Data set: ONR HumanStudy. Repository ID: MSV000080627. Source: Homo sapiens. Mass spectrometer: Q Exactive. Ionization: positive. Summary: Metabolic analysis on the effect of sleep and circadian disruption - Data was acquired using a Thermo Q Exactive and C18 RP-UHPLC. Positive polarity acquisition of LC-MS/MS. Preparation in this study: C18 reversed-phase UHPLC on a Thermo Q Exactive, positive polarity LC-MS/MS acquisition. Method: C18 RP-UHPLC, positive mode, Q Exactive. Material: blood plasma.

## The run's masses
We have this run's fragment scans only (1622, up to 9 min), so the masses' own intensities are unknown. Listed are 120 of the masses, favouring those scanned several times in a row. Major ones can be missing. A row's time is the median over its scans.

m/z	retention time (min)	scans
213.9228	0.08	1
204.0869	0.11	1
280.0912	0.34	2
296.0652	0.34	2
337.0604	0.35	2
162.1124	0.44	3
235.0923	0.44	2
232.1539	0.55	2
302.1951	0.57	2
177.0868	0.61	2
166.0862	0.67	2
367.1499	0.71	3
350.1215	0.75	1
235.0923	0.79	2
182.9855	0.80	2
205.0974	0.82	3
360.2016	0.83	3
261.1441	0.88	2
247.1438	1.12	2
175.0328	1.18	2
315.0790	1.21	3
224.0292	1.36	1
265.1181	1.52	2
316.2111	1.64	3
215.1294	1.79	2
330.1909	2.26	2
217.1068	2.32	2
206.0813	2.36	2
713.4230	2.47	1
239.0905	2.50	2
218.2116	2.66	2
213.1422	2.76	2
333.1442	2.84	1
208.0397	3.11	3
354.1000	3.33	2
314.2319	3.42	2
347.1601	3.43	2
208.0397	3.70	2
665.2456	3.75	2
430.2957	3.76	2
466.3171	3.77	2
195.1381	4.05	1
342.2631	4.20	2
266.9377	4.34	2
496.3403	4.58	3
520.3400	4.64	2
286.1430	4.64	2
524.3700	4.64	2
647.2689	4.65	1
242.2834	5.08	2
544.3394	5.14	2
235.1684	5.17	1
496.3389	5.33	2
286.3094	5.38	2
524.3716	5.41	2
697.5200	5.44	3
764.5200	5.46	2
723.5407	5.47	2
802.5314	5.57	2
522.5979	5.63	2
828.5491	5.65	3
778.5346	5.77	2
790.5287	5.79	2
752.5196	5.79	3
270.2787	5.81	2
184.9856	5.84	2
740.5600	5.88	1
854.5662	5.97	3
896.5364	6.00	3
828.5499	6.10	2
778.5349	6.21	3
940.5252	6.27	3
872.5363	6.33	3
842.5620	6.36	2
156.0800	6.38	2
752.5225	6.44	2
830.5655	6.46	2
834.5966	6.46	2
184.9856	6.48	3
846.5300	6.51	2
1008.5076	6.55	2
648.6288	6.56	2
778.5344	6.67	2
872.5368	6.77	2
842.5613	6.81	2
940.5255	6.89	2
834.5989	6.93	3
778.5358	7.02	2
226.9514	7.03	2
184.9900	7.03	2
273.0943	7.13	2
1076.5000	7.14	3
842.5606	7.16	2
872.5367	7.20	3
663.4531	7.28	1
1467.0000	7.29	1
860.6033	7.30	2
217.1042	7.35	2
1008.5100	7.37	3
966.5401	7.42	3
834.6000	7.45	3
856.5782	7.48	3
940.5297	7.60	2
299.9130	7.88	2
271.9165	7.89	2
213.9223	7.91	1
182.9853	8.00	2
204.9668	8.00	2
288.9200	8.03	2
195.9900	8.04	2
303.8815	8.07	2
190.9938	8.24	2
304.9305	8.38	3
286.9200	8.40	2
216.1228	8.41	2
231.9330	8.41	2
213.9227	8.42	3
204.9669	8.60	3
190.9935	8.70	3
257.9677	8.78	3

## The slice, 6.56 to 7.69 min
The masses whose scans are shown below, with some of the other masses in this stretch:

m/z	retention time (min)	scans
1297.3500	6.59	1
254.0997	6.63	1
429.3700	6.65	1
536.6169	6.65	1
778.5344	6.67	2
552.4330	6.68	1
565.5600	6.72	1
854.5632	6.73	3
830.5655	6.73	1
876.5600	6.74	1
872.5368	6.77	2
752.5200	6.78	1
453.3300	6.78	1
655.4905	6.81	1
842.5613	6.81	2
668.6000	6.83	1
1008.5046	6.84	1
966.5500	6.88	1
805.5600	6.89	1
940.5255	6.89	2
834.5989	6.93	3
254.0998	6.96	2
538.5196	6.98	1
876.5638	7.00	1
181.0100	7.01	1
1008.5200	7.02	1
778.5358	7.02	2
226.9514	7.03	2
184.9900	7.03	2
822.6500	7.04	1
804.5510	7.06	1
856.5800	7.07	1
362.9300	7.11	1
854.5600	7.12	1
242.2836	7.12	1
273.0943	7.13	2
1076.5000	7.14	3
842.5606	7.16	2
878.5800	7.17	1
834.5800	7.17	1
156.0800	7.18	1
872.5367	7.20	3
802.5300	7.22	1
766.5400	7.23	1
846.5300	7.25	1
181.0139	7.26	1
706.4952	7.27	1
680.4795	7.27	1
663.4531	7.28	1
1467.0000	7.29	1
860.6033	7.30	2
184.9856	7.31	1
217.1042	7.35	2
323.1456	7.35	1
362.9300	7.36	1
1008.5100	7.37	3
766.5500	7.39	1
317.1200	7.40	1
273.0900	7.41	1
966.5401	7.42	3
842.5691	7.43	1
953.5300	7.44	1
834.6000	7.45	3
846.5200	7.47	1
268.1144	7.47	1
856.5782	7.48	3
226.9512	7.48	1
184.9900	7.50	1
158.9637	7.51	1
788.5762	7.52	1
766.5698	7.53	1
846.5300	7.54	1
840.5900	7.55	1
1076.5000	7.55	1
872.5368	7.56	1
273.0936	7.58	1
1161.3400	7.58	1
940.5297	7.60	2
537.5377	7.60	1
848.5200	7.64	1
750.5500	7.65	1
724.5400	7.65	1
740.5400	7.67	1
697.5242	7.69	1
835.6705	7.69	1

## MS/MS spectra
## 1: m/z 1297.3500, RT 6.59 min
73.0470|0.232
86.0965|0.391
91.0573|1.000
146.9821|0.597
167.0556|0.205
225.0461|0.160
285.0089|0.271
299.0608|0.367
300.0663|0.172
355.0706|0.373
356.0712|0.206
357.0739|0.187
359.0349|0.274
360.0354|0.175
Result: Reads as siloxane background ion. Estimated probability 0.95.

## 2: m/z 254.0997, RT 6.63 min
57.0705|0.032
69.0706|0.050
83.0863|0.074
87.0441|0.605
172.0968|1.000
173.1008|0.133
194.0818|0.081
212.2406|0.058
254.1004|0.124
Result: [M+Na]+ of C10H17NO5; best candidate, uncertain: 2-[acetyl(2-acetyloxyethyl)amino]ethyl acetate, CC(=O)OCCN(CCOC(C)=O)C(C)=O. Estimated probability 0.64. Class: Carboxylic acids and derivatives.
Peak formulas, by exact mass: 254.1004 C10H17NNaO5+ precursor; 194.0818 C10H12NO3+; 172.0968 C8H14NO3+ (loss of C2H3NaO2); 87.0441 C4H7O2+; 83.0863 C6H11+; 69.0706 C5H9+
Structure candidates for C10H17NO5 [M+Na]+, most likely first: 2-[acetyl(2-acetyloxyethyl)amino]ethyl acetate, CC(=O)OCCN(CCOC(C)=O)C(C)=O, p=64%; other, p=36%

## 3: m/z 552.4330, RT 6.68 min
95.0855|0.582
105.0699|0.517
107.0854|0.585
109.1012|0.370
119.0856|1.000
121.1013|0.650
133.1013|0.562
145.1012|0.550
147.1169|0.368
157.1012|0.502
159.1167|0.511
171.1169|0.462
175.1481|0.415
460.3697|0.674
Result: Low-mass fragments fit 171.1169 C13H15+, 159.1167 C12H15+, 157.1012 C12H13+, 147.1169 C11H15+, 145.1012 C11H13+, 133.1013 C10H13+, 121.1013 C9H13+, 119.0856 C9H11+, 109.1012 C8H13+, 107.0854 C8H11+, 105.0699 C8H9+, 95.0855 C7H11+. No confident formula. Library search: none.

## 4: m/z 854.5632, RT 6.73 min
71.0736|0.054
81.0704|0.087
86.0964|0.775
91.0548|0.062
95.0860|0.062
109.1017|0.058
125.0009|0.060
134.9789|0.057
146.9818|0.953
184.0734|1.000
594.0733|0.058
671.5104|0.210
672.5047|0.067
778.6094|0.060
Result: Best ion formula, uncertain: C48H82NNaO8P+. Estimated probability 0.64. Class: Glycerophospholipids.
Peak formulas, by exact mass: 146.9818 C2H5NaO4P+; 109.1017 C8H13+; 95.0860 C7H11+; 91.0548 C7H7+; 86.0964 C5H12N+; 81.0704 C6H9+

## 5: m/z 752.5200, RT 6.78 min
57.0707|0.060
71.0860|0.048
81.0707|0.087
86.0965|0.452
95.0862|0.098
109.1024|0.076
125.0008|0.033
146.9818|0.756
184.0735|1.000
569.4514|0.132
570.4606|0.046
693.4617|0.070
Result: Best ion formula, uncertain: C40H76NNaO8P+. Estimated probability 0.89. Class: Glycerophospholipids.
Peak formulas, by exact mass: 570.4606 C31H66NNaO4P+; 146.9818 C2H5NaO4P+; 95.0862 C7H11+; 86.0965 C5H12N+; 81.0707 C6H9+; 71.0860 C5H11+; 57.0707 C4H9+

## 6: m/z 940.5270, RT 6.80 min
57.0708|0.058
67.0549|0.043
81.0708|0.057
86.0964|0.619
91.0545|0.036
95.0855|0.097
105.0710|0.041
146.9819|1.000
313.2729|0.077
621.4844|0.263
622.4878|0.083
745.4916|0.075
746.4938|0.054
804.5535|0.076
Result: Low-mass fragments fit 95.0855 C7H11+, 86.0964 C5H12N+, 81.0708 C6H9+, 57.0708 C4H9+. No confident formula. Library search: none.

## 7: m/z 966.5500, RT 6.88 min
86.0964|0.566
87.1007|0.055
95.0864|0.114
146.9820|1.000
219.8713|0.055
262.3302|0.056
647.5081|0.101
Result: Low-mass fragments fit 95.0864 C7H11+, 86.0964 C5H12N+. No confident formula. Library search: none.

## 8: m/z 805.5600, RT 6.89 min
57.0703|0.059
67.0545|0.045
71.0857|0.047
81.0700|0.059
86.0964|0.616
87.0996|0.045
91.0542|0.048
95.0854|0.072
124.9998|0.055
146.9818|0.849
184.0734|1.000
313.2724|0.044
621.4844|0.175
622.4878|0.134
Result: Low-mass fragments fit 95.0854 C7H11+, 86.0964 C5H12N+, 81.0700 C6H9+, 57.0703 C4H9+. No confident formula. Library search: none.

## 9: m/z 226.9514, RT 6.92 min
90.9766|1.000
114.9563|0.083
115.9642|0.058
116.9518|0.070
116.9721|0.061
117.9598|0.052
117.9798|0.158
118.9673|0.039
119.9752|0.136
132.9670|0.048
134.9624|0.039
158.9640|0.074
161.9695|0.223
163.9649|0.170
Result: Reads as salt cluster ion. Estimated probability 0.80.

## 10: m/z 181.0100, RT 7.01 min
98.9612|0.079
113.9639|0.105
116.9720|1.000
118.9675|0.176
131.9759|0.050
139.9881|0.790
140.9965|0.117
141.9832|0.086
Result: Reads as inorganic or metal-containing ion. This scan alone may not settle the call. Estimated probability 0.65.

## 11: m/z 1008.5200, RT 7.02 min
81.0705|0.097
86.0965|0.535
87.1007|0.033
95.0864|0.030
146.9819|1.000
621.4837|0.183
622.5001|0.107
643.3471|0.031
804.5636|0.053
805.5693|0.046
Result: Low-mass fragments fit 86.0965 C5H12N+, 81.0705 C6H9+. No confident formula. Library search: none.

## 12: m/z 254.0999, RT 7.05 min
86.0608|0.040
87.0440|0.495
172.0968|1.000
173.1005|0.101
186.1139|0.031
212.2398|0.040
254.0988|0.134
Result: [M+Na]+ of C10H17NO5; best candidate, uncertain: 2-[acetyl(2-acetyloxyethyl)amino]ethyl acetate, CC(=O)OCCN(CCOC(C)=O)C(C)=O. Estimated probability 0.65. Class: Carboxylic acids and derivatives.
Peak formulas, by exact mass: 254.0988 C10H17NNaO5+ precursor; 172.0968 C8H14NO3+ (loss of C2H3NaO2); 87.0440 C4H7O2+
Structure candidates for C10H17NO5 [M+Na]+, most likely first: 2-[acetyl(2-acetyloxyethyl)amino]ethyl acetate, CC(=O)OCCN(CCOC(C)=O)C(C)=O, p=65%; other, p=35%

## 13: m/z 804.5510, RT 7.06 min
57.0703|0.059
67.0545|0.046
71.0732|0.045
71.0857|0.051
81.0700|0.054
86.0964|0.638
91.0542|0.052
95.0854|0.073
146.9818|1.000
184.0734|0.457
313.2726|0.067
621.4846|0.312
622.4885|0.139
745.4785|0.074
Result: Likely formula C44H80NO8P ([M+Na]+, ion C44H80NNaO8P+). Estimated probability 0.75. Class: Glycerophospholipids.
Peak formulas, by exact mass: 745.4785 C41H71NaO8P+ (loss of C3H9N); 313.2726 C19H37O3+; 146.9818 C2H5NaO4P+; 95.0854 C7H11+; 91.0542 C7H7+; 86.0964 C5H12N+; 81.0700 C6H9+; 71.0857 C5H11+; 67.0545 C5H7+; 57.0703 C4H9+

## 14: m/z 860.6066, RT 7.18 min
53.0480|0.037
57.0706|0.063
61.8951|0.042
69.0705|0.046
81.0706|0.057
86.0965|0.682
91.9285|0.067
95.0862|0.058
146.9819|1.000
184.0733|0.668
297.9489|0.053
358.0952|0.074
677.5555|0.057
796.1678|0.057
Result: Best ion formula, uncertain: C46H87NO11P+. Estimated probability 0.61.
Peak formulas, by exact mass: 184.0733 C5H15NO4P+; 95.0862 C7H11+; 86.0965 C5H12N+; 81.0706 C6H9+; 69.0705 C5H9+; 57.0706 C4H9+

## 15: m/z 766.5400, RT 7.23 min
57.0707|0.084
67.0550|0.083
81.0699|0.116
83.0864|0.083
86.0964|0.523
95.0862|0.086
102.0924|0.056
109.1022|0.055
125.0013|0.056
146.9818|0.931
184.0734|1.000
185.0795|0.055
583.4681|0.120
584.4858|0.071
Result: Low-mass fragments fit 95.0862 C7H11+, 86.0964 C5H12N+, 83.0864 C6H11+, 81.0699 C6H9+, 67.0550 C5H7+, 57.0707 C4H9+. No confident formula. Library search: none.

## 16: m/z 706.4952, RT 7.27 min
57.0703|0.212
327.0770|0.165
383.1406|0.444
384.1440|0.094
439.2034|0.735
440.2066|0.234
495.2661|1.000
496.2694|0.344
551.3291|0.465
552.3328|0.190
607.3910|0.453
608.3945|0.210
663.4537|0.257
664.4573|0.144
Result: Low-mass fragments fit 57.0703 C4H9+. Ranked ion formulas (unconfirmed): C37H74NO7P2+ 0.15. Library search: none.

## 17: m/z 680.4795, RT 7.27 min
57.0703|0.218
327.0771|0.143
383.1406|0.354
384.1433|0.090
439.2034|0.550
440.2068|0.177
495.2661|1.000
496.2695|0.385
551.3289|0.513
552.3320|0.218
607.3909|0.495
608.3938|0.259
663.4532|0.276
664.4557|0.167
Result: Likely Tris(2,4-di-tert-butylphenyl)phosphate, CC(C)(C)c1ccc(OP(=O)(Oc2ccc(C(C)(C)C)cc2C(C)(C)C)Oc2ccc(C(C)(C)C)cc2C(C)(C)C)c(C(C)(C)C)c1 (C42H63O4P, [M+NH4]+). Estimated probability 0.86. Class: Organic phosphoric acids and derivatives.
Peak formulas, by exact mass: 663.4532 C42H64O4P+ (loss of NH3); 607.3909 C38H56O4P+ (loss of C4H11N); 551.3289 C34H48O4P+; 495.2661 C30H40O4P+; 439.2034 C26H32O4P+; 383.1406 C22H24O4P+; 327.0771 C18H16O4P+; 57.0703 C4H9+ (piece *C(C)(C)C)
Structure candidates for C42H63O4P [M+NH4]+, most likely first: Tris(2,4-di-tert-butylphenyl)phosphate, CC(C)(C)c1ccc(OP(=O)(Oc2ccc(C(C)(C)C)cc2C(C)(C)C)Oc2ccc(C(C)(C)C)cc2C(C)(C)C)c(C(C)(C)C)c1, p=86%; other, p=14%

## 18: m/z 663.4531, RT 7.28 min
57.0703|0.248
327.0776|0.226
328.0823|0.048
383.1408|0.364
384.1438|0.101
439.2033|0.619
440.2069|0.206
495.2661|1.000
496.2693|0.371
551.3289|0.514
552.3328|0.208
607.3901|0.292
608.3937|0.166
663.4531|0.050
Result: Appears at about the same time as scan 17, and together they fit one molecule, C42H63O4P, as [M+NH4]+ there and [M+H]+ here. Neutral formula C42H63O4P ([M+H]+); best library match Tris(2,4-di-tert-butylphenyl)phosphate, SMILES CC(C)(C)c1ccc(OP(=O)(Oc2ccc(C(C)(C)C)cc2C(C)(C)C)Oc2ccc(C(C)(C)C)cc2C(C)(C)C)c(C(C)(C)C)c1. Isomers are not excluded. Class: Organic acids and derivatives / Organic phosphoric acids and derivatives.
Peak formulas, by exact mass: 663.4531 C42H64O4P+ precursor; 607.3901 C38H56O4P+ (loss of C4H8); 551.3289 C34H48O4P+; 495.2661 C30H40O4P+; 439.2033 C26H32O4P+; 383.1408 C22H24O4P+; 327.0776 C18H16O4P+

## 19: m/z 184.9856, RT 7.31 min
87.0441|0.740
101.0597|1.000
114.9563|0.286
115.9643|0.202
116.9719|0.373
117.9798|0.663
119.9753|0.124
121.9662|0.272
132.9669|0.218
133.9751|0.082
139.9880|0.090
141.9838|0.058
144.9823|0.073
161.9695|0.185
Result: Reads as inorganic or metal-containing ion. Estimated probability 0.80.

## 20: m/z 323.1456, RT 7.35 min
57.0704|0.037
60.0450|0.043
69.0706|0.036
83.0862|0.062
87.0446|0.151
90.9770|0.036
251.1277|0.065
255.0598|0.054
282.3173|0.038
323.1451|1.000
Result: Low-mass fragments fit 87.0446 C4H7O2+, 83.0862 C6H11+, 69.0706 C5H9+, 60.0450 C2H6NO+, 57.0704 C4H9+. No confident formula. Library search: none.

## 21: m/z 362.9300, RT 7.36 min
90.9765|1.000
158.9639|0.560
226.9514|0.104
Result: Reads as salt cluster ion. Estimated probability 0.97.

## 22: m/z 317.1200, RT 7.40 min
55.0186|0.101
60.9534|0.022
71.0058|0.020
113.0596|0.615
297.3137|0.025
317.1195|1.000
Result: Likely formula C12H22O8 ([M+Na]+, ion C12H22NaO8+). Another ion of the same compound would help confirm this. Estimated probability 0.72.
Peak formulas, by exact mass: 317.1195 C12H22NaO8+ precursor; 113.0596 C6H9O2+; 55.0186 C3H3O+

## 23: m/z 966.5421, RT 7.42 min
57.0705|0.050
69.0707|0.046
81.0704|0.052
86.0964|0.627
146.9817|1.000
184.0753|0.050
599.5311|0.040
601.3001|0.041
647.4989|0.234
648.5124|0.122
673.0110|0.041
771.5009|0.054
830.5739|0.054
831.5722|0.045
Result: Low-mass fragments fit 86.0964 C5H12N+, 81.0704 C6H9+, 57.0705 C4H9+. No confident formula. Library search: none.

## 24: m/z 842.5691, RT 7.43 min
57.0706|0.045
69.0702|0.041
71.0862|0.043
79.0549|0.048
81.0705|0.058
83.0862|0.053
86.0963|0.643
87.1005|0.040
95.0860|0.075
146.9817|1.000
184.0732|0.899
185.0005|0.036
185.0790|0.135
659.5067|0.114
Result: Likely formula C47H82NO8P ([M+Na]+, ion C47H82NNaO8P+). Estimated probability 0.84. Class: Glycerophospholipids.
Peak formulas, by exact mass: 659.5067 C44H67O4+; 146.9817 C2H5NaO4P+; 95.0860 C7H11+; 86.0963 C5H12N+; 83.0862 C6H11+; 81.0705 C6H9+; 79.0549 C6H7+; 71.0862 C5H11+; 69.0702 C5H9+; 57.0706 C4H9+

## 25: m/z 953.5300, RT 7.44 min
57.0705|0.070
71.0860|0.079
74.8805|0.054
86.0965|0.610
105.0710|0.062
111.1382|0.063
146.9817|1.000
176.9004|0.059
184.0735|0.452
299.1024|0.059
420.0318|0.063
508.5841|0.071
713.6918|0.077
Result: Low-mass fragments fit 86.0965 C5H12N+, 71.0860 C5H11+, 57.0705 C4H9+. No confident formula. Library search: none.

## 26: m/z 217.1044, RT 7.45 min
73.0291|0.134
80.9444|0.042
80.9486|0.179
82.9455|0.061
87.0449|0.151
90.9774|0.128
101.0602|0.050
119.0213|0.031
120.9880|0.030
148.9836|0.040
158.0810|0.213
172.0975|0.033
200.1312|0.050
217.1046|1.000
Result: Reads as inorganic or metal-containing ion. This scan alone may not settle the call. Estimated probability 0.78.

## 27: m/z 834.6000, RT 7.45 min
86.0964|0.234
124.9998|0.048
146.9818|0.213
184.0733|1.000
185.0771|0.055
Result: [M+H]+ of PC 40:6, C48H84NO8P. Estimated probability 0.97.
Peak formulas, by exact mass: 184.0733 C5H15NO4P+; 124.9998 C2H6O4P+; 86.0964 C5H12N+

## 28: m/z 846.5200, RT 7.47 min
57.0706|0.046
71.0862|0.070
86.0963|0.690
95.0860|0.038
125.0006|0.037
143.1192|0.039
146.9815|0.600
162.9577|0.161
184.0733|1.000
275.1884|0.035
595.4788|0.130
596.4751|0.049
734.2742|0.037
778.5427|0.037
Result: Low-mass fragments fit 86.0963 C5H12N+, 71.0862 C5H11+. No confident formula. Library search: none.

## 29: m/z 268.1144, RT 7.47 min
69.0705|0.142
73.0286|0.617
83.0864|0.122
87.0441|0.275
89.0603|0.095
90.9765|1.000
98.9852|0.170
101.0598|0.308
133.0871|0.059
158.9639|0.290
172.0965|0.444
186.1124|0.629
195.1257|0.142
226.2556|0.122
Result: Low-mass fragments fit 89.0603 C4H9O2+, 87.0441 C4H7O2+, 83.0864 C6H11+, 73.0286 C3H5O2+, 69.0705 C5H9+. No confident formula. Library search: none.

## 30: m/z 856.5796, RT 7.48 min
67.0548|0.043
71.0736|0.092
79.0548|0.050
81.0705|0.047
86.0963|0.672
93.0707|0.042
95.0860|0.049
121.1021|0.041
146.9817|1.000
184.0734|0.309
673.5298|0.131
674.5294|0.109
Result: Elutes with scan 27, and together they fit one molecule, C48H84NO8P, as [M+H]+ there and [M+Na]+ here. Probably PC 40:6, C48H84NO8P, as [M+Na]+. Estimated probability 0.90.
Peak formulas, by exact mass: 146.9817 C2H5NaO4P+; 121.1021 C9H13+; 95.0860 C7H11+; 93.0707 C7H9+; 86.0963 C5H12N+; 81.0705 C6H9+; 79.0548 C6H7+; 67.0548 C5H7+

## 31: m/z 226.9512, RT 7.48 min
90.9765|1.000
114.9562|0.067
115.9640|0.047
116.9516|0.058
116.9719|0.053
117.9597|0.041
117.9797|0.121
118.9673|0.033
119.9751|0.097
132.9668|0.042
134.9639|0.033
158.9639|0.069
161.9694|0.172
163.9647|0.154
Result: Reads as salt cluster ion. Estimated probability 0.80.

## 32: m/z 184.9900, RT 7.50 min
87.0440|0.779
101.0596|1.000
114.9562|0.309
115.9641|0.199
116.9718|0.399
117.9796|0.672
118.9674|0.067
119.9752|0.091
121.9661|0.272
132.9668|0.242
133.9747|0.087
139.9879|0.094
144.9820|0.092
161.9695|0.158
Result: Reads as inorganic or metal-containing ion. Estimated probability 0.80.

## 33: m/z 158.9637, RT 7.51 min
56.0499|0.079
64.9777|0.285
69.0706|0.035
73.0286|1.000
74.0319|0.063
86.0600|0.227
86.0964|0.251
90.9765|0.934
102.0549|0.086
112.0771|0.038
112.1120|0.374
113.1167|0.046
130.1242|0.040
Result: No confident formula. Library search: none.

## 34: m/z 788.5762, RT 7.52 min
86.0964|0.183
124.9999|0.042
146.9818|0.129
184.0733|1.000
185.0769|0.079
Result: Best ion formula, uncertain: C43H83NO9P+.
Peak formulas, by exact mass: 184.0733 C5H15NO4P+; 124.9999 C2H6O4P+; 86.0964 C5H12N+

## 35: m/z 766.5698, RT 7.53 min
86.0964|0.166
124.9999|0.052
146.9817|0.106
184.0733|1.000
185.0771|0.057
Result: Best ion formula, uncertain: C44H81NO7P+. Estimated probability 0.79. Class: Glycerophospholipids.
Peak formulas, by exact mass: 184.0733 C5H15NO4P+; 124.9999 C2H6O4P+; 86.0964 C5H12N+

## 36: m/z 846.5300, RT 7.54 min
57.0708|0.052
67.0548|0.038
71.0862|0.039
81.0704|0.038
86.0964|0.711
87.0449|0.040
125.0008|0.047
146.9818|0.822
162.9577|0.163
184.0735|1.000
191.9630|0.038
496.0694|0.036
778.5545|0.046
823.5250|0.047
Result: Low-mass fragments fit 86.0964 C5H12N+, 57.0708 C4H9+. No confident formula. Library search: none.

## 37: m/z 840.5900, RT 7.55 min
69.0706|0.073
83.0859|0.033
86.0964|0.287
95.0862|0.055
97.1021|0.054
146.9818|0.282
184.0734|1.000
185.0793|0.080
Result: Best ion formula, uncertain: C48H84NNaO7P+. Estimated probability 0.68. Class: Glycerophospholipids. This scan alone may not settle the call.
Peak formulas, by exact mass: 146.9818 C2H5NaO4P+; 97.1021 C7H13+; 95.0862 C7H11+; 86.0964 C5H12N+; 69.0706 C5H9+

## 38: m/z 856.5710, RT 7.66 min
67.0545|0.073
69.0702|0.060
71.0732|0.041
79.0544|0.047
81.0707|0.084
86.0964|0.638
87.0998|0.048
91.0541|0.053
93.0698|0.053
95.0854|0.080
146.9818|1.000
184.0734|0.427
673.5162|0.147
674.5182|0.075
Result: This mass peaks at the same time as that of scan 27, and the two masses fit one molecule, C48H84NO8P, as [M+H]+ there and [M+Na]+ here. Without that clue: Best ion formula, uncertain: C48H82NNaO8P+. The selected precursor is its M+2 isotope peak. Estimated probability 0.50.

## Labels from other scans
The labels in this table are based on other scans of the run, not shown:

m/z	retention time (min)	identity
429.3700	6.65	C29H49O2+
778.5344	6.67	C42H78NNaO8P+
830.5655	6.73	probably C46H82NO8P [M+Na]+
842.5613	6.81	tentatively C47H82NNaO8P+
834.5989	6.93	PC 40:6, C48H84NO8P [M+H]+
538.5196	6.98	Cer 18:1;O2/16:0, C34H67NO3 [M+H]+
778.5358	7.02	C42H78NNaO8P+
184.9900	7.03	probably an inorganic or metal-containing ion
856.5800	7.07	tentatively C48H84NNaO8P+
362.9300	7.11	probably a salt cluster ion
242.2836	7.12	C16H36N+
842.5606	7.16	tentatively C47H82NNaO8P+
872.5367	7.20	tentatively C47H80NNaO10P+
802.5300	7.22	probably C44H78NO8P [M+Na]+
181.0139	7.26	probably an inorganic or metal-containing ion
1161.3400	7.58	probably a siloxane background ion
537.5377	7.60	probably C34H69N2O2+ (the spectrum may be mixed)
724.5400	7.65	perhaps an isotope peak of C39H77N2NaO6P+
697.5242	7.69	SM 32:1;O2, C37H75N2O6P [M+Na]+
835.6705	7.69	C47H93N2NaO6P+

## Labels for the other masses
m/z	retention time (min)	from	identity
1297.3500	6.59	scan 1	probably a siloxane background ion
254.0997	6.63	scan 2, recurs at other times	tentatively 2-[acetyl(2-acetyloxyethyl)amino]ethyl acetate, C10H17NO5 [M+Na]+, usually a lab contaminant (perhaps background, or a peak's tail)
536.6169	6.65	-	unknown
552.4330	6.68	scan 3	unknown
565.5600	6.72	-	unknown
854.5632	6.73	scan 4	tentatively C48H82NNaO8P+
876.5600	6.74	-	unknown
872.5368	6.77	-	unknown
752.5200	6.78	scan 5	tentatively C40H76NNaO8P+
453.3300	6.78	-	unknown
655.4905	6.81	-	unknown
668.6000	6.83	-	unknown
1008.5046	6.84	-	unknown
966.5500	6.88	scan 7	unknown
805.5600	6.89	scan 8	unknown
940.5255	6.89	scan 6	unknown
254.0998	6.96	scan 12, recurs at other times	tentatively 2-[acetyl(2-acetyloxyethyl)amino]ethyl acetate, C10H17NO5 [M+Na]+, usually a lab contaminant (perhaps background, or a peak's tail)
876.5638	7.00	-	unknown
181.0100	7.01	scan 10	probably an inorganic or metal-containing ion
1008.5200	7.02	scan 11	unknown
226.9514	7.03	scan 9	probably a salt cluster ion
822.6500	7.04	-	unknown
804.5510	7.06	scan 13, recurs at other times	probably C44H80NO8P [M+Na]+ (perhaps background, or a peak's tail)
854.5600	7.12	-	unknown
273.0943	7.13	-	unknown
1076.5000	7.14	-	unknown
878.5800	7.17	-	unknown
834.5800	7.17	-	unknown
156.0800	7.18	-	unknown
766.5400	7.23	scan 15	unknown
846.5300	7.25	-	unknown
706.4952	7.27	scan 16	unknown
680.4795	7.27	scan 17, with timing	probably [M+NH4]+ of the molecule that gives 663.4531 (putatively Tris(2,4-di-tert-butylphenyl)phosphate), usually a lab contaminant
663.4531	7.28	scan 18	putatively Tris(2,4-di-tert-butylphenyl)phosphate, C42H63O4P [M+H]+, usually a lab contaminant
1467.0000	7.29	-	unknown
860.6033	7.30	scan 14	tentatively C46H87NO11P+
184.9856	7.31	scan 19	probably an inorganic or metal-containing ion
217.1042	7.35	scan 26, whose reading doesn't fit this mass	unknown
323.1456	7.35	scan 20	unknown
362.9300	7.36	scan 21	probably a salt cluster ion
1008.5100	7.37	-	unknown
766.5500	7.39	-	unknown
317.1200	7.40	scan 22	probably C12H22O8 [M+Na]+
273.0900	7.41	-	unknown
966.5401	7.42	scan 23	unknown
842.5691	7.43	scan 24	probably C47H82NO8P [M+Na]+
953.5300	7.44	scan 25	unknown
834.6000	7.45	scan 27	PC 40:6, C48H84NO8P [M+H]+
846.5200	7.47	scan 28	unknown
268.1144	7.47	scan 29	unknown
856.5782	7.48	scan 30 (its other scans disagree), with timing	probably [M+Na]+ of the molecule that gives 834.6000 (PC 40:6)
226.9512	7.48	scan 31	probably a salt cluster ion
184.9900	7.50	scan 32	probably an inorganic or metal-containing ion
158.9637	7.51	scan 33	unknown
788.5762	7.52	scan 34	tentatively C43H83NO9P+
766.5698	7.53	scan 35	tentatively C44H81NO7P+
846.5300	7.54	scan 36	unknown
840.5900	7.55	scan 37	tentatively C48H84NNaO7P+
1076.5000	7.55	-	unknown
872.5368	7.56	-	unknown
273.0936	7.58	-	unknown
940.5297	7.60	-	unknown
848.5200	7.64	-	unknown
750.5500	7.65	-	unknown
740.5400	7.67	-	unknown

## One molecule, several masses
- At 7.28 min, 2 masses probably come from one molecule, putatively Tris(2,4-di-tert-butylphenyl)phosphate (C42H63O4P), usually a lab contaminant: 663.4531 [M+H]+ and 680.4795 [M+NH4]+.
- At 7.45 min, 2 masses probably come from one molecule, PC 40:6 (C48H84NO8P): 834.6000 [M+H]+ and 856.5782 [M+Na]+.